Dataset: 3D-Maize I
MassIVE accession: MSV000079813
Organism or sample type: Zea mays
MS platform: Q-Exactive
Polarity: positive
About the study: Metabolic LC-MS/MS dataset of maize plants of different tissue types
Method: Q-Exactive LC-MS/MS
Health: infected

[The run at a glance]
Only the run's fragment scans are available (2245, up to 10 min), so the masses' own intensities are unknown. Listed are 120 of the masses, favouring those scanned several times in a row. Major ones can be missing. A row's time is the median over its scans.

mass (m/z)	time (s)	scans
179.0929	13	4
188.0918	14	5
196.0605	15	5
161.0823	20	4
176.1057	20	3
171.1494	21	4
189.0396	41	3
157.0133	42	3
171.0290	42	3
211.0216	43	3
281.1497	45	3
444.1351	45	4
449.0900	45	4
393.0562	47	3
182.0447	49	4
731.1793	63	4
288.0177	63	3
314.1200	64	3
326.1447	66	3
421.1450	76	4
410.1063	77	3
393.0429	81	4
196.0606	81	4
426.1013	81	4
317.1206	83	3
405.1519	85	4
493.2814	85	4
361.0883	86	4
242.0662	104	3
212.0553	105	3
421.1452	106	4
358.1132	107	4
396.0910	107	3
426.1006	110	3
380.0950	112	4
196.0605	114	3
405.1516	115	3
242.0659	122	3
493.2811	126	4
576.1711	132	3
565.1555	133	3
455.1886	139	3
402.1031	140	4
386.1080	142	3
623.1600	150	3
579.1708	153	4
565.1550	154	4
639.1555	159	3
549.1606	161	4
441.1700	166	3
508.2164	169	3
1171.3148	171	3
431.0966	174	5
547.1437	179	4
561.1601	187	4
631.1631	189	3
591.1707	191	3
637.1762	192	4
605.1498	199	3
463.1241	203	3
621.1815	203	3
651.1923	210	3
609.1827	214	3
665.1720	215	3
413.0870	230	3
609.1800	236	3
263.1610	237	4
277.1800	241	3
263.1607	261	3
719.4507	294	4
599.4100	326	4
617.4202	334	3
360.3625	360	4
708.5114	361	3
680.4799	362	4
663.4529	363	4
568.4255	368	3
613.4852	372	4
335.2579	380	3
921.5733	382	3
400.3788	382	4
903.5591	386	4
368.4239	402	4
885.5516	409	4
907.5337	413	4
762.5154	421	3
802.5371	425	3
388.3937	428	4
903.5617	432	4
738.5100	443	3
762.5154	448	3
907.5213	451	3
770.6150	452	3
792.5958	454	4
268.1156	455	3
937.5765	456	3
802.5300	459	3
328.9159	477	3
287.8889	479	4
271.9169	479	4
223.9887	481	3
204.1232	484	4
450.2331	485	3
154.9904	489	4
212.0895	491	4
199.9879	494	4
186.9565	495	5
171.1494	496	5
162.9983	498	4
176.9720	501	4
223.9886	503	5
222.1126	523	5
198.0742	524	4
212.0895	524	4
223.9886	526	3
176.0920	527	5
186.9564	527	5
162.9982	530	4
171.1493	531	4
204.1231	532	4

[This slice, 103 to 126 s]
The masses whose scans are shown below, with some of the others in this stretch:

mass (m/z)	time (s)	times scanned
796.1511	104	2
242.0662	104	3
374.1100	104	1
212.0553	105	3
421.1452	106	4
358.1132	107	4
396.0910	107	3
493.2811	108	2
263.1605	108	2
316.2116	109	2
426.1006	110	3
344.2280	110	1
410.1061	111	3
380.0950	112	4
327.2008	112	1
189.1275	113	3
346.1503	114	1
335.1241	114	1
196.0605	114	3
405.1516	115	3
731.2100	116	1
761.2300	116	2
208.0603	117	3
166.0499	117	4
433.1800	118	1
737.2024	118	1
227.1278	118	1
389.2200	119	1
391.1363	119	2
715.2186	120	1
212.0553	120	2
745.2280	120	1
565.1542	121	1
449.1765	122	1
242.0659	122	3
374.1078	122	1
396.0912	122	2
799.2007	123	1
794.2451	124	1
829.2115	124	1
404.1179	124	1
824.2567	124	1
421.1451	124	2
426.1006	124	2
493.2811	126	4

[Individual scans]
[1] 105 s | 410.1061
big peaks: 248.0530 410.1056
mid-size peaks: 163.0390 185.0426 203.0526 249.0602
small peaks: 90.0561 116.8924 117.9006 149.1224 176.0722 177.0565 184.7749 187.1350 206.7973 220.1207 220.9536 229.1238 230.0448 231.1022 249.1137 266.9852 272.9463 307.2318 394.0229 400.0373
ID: Ion formula probably C16H21NNaO10+. Possibly formed in the source.
Annotated peaks:
  163.0390: C9H7O3+
  185.0426: C6H10NaO5+
  203.0526: C6H12NaO6+
  231.1022: C14H15O3+
  248.0530: C10H11NNaO5+
  249.0602: C9H13O8+
  410.1056: C16H21NNaO10+ precursor

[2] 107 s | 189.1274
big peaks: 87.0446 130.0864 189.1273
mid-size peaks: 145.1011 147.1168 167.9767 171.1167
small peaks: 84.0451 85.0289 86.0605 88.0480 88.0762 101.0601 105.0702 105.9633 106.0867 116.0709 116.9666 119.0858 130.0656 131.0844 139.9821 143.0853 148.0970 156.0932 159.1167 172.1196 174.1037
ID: Ion formula probably C13H17O+. Possibly formed in the source. Some main peaks are unassigned, so the spectrum may be mixed.

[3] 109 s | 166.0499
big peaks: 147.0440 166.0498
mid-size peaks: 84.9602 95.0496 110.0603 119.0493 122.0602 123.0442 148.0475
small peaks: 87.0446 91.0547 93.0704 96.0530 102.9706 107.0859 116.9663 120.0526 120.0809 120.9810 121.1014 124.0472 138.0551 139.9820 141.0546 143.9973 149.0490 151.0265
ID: Composition C8H8NO3+; not identified further. Possibly formed in the source.

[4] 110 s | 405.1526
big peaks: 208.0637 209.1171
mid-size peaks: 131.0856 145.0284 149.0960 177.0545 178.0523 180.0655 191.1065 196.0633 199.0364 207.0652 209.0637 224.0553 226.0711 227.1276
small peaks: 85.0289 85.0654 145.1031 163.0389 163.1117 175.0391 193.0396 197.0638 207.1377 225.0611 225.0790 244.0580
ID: Ion formula probably C16H25N2O10+.
Candidates for C16H21NO10 [M+NH4]+, with the chance of each:
  38% COc1ccc2c(c1OC)OC(OC1OC(CO)C(O)C(O)C1O)C(=O)N2
  5% CON1C(=O)C(OC2OC(CO)C(O)C(O)C2O)Oc2cc(CO)ccc21
  57% other
Annotated peaks:
  85.0654: C5H9O+
  131.0856: C10H11+
  145.0284: C9H5O2+
  149.0960: C10H13O+
  177.0545: C10H9O3+
  180.0655: C9H10NO3+
  191.1065: C12H15O2+
  207.0652: C11H11O4+
  208.0637: C13H8N2O+•
  209.1171: C12H17O3+
  224.0553: C10H10NO5+
  226.0711: C10H12NO5+
  227.1276: C12H19O4+

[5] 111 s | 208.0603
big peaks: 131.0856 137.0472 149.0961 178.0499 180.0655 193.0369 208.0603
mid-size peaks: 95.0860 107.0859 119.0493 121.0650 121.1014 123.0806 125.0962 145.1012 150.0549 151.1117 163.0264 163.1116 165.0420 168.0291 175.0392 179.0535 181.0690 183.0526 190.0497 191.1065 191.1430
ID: Ion C10H10NO4+, likely [M+H]+ of C10H9NO4; structure open.
Annotated peaks:
  119.0493: C8H7O+ (C2H3NO3 lost)
  121.0650: C8H9O+ (C2HNO3 lost)
  137.0472: C7H7NO2+•
  150.0549: C8H8NO2+ (C2H2O2 lost)
  163.0264: C8H5NO3+•
  165.0420: C8H7NO3+•
  168.0291: C7H6NO4+ (C3H4 lost)
  178.0499: C9H8NO3+ (CH2O lost)
  180.0655: C9H10NO3+ (CO lost)
  183.0526: C8H9NO4+•
  190.0497: C10H8NO3+ (H2O lost)
  193.0369: C9H7NO4+•
  208.0603: C10H10NO4+ precursor

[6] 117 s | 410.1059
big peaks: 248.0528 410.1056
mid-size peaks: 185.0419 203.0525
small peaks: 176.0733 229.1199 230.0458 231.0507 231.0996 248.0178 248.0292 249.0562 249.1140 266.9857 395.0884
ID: Ion formula probably C16H21NNaO10+. Possibly formed in the source.
Annotated peaks:
  185.0419: C6H10NaO5+
  203.0525: C6H12NaO6+
  229.1199: C13H18NaO2+
  231.0996: C12H16NaO3+
  248.0528: C10H11NNaO5+
  410.1056: C16H21NNaO10+ precursor

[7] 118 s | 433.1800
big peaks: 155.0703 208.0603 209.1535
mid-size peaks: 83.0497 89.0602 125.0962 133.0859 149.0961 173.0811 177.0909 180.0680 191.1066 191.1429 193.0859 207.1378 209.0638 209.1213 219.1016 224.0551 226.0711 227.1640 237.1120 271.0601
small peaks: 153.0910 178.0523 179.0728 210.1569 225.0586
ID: Fragments with one fitting formula: 149.0961 C10H13O+, 125.0962 C8H13O+, 89.0602 C4H9O2+, 83.0497 C5H7O+. Tentative formulas, best first: C22H29N2O5S+ 0.25. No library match.

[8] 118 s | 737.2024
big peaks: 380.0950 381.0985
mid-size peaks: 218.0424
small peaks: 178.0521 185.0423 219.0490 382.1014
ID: Ion formula probably C30H38N2NaO18+.
Annotated peaks:
  218.0424: C9H9NNaO4+
  380.0950: C15H19NNaO9+

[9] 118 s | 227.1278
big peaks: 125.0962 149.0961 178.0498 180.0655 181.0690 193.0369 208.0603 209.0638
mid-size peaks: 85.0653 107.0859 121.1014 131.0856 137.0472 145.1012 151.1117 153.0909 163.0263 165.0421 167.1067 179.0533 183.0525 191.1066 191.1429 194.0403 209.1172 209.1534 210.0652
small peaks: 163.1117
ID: Ion C12H19O4+, likely [M+H]+ of C12H18O4; structure open. Some main peaks are unassigned, so the spectrum may be mixed.

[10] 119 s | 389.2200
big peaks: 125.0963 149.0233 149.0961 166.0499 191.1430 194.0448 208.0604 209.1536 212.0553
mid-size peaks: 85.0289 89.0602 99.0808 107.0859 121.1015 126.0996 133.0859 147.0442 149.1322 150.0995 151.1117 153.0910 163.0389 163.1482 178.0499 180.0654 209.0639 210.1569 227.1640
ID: Fragments with one fitting formula: 163.1482 C12H19+, 149.1322 C11H17+, 125.0963 C8H13O+, 121.1015 C9H13+, 107.0859 C8H11+, 99.0808 C6H11O+, 89.0602 C4H9O2+, 85.0289 C4H5O2+. No confident formula. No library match.

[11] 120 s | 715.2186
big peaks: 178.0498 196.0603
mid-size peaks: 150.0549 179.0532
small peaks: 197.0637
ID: Ion formula probably C30H39N2O18+.
Annotated peaks:
  150.0549: C8H8NO2+
  178.0498: C9H8NO3+
  196.0603: C9H10NO4+

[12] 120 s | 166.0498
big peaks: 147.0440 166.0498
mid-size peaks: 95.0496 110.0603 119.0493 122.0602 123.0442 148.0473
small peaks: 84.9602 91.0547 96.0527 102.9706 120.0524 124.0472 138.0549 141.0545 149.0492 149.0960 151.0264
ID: Composition C8H8NO3+; not identified further. Possibly formed in the source.

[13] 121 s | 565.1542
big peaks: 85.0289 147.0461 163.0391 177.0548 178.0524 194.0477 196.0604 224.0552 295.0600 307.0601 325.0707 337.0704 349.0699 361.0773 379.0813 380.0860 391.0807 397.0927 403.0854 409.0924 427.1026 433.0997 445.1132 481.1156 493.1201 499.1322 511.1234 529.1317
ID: Composition C26H29O14+; not identified further.

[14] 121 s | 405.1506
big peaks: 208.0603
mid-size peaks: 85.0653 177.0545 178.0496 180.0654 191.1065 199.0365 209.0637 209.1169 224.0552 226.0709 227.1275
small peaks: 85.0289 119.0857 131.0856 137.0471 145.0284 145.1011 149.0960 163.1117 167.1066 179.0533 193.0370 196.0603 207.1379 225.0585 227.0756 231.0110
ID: Ion formula probably C16H25N2O10+.
Candidates for C16H21NO10 [M+NH4]+, with the chance of each:
  38% COc1ccc2c(c1OC)OC(OC1OC(CO)C(O)C(O)C1O)C(=O)N2
  5% CON1C(=O)C(OC2OC(CO)C(O)C(O)C2O)Oc2cc(CO)ccc21
  57% other
Annotated peaks:
  85.0653: C5H9O+
  131.0856: C10H11+
  149.0960: C10H13O+
  177.0545: C10H9O3+
  178.0496: C9H8NO3+
  180.0654: C9H10NO3+
  191.1065: C12H15O2+
  208.0603: C10H10NO4+
  209.1169: C12H17O3+
  224.0552: C10H10NO5+
  226.0709: C10H12NO5+
  227.1275: C12H19O4+

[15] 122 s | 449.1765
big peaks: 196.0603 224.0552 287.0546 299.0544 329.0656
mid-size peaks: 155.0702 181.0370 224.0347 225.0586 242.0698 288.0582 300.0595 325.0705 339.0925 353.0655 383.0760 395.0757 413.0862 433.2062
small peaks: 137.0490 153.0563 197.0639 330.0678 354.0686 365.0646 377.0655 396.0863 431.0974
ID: Ion C18H29N2O11+, likely [M+NH4]+ of C18H25NO11; structure open.
Annotated peaks:
  155.0702: C8H11O3+
  196.0603: C9H10NO4+
  224.0552: C10H10NO5+
  242.0698: C13H10N2O3+•
  287.0546: C15H11O6+
  339.0925: C12H19O11+

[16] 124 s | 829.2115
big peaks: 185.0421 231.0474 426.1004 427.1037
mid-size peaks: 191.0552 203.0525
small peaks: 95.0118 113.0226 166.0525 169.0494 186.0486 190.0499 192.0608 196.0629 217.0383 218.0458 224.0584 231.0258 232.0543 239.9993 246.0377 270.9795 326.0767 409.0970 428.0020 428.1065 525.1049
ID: Ion formula probably C32H42N2NaO22+. Class: Organooxygen compounds.
Annotated peaks:
  185.0421: C6H10NaO5+
  191.0552: C7H11O6+
  203.0525: C6H12NaO6+
  231.0474: C7H12NaO7+
  426.1004: C16H21NNaO11+

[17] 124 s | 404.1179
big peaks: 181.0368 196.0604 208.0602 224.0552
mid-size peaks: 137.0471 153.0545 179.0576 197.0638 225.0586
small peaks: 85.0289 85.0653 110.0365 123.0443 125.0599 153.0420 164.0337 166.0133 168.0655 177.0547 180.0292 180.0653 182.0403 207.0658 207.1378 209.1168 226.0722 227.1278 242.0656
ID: Tentatively COc1ccc2c(c1OC)OC(OC1OC(CO)C(O)C(O)C1O)C(=O)N2O or a related isomer (C16H21NO11, [M+H]+). Class: Organooxygen compounds.
Annotated peaks:
  137.0471: C7H7NO2+•
  153.0545: C8H9O3+
  181.0368: C8H7NO4+•
  196.0604: C9H10NO4+
  207.0658: C11H11O4+
  208.0602: C10H10NO4+
  209.1168: C12H17O3+
  224.0552: C10H10NO5+
  227.1278: C12H19O4+

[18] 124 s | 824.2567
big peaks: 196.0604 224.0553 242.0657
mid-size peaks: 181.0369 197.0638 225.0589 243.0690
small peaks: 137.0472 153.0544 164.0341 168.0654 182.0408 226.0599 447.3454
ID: Appears at about the same time as scan 17, and together they fit one molecule, C16H21NO11, as [M+H]+ there and [2M+NH4]+ here. That would make the ion C32H46N3O22+.
Annotated peaks:
  153.0544: C8H9O3+
  196.0604: C9H10NO4+
  224.0553: C10H10NO5+
  242.0657: C10H12NO6+

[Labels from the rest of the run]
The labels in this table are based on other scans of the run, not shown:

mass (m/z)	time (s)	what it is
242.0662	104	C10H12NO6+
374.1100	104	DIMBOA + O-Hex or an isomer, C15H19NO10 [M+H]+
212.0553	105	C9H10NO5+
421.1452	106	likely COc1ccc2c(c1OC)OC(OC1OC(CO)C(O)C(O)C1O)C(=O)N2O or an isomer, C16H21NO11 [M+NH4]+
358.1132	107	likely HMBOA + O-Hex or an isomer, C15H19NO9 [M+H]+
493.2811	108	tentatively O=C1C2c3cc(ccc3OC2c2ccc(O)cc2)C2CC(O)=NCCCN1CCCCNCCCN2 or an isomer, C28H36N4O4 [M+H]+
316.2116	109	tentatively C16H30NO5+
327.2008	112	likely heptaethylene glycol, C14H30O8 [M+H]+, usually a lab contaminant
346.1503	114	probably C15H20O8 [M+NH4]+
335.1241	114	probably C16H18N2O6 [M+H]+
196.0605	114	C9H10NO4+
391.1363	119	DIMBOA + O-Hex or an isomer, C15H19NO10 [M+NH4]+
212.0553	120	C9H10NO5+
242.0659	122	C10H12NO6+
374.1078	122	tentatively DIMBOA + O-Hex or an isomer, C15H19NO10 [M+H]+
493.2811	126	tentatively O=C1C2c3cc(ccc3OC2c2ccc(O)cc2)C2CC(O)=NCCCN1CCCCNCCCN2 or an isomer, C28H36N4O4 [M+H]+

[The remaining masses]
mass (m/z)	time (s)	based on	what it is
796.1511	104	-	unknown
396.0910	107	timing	probably [M+Na]+ of the molecule that gives 374.1100 (DIMBOA + O-Hex or an isomer)
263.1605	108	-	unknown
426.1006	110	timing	probably [M+Na]+ of the molecule that gives 421.1452 (C16H21NO11)
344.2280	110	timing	probably [M+NH4]+ of the molecule that gives 327.2008 (likely heptaethylene glycol), usually a lab contaminant
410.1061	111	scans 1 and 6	tentatively C16H21NNaO10+
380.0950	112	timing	probably [M+Na]+ of the molecule that gives 358.1132 (likely HMBOA + O-Hex or an isomer)
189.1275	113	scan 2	tentatively C13H17O+ (the spectrum may be mixed)
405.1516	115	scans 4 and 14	tentatively C16H25N2O10+
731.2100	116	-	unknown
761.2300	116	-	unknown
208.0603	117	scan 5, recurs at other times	probably C10H9NO4 [M+H]+ (perhaps background, or a peak's tail)
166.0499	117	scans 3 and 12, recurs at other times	probably C8H8NO3+ (perhaps background, or a peak's tail)
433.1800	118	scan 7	unknown
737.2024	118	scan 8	tentatively C30H38N2NaO18+
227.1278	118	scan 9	probably C12H18O4 [M+H]+ (the spectrum may be mixed)
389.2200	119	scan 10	unknown
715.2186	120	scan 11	tentatively C30H39N2O18+
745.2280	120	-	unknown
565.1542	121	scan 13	probably C26H29O14+
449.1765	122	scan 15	probably C18H25NO11 [M+NH4]+
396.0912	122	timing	probably [M+Na]+ of the molecule that gives 391.1363 (DIMBOA + O-Hex or an isomer)
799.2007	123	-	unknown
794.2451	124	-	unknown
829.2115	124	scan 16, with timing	probably [2M+Na]+ of the molecule that gives 404.1179 (C16H21NO11)
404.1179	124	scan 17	tentatively COc1ccc2c(c1OC)OC(OC1OC(CO)C(O)C(O)C1O)C(=O)N2O or an isomer, C16H21NO11 [M+H]+
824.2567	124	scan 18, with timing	probably [2M+NH4]+ of the molecule that gives 404.1179 (C16H21NO11)
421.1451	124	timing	probably [M+NH4]+ of the molecule that gives 404.1179 (C16H21NO11)
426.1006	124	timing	probably [M+Na]+ of the molecule that gives 404.1179 (C16H21NO11)

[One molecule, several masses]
- At 104 s, 2 masses probably come from one molecule, DIMBOA + O-Hex or an isomer (C15H19NO10): 374.1100 [M+H]+ and 396.0910 [M+Na]+.
- At 106 s, 2 masses probably come from one molecule, likely COc1ccc2c(c1OC)OC(OC1OC(CO)C(O)C(O)C1O)C(=O)N2O or an isomer (C16H21NO11): 421.1452 [M+NH4]+ and 426.1006 [M+Na]+.
- At 107 s, 2 masses probably come from one molecule, likely HMBOA + O-Hex or an isomer (C15H19NO9): 358.1132 [M+H]+ and 380.0950 [M+Na]+.
- At 112 s, 2 masses probably come from one molecule, likely heptaethylene glycol (C14H30O8), usually a lab contaminant: 327.2008 [M+H]+ and 344.2280 [M+NH4]+.
- At 119 s, 2 masses probably come from one molecule, DIMBOA + O-Hex or an isomer (C15H19NO10): 391.1363 [M+NH4]+ and 396.0912 [M+Na]+.
- At 124 s, 5 masses probably come from one molecule, tentatively COc1ccc2c(c1OC)OC(OC1OC(CO)C(O)C(O)C1O)C(=O)N2O or an isomer (C16H21NO11): 404.1179 [M+H]+, 426.1006 [M+Na]+, 421.1451 [M+NH4]+, 829.2115 [2M+Na]+ and 824.2567 [2M+NH4]+.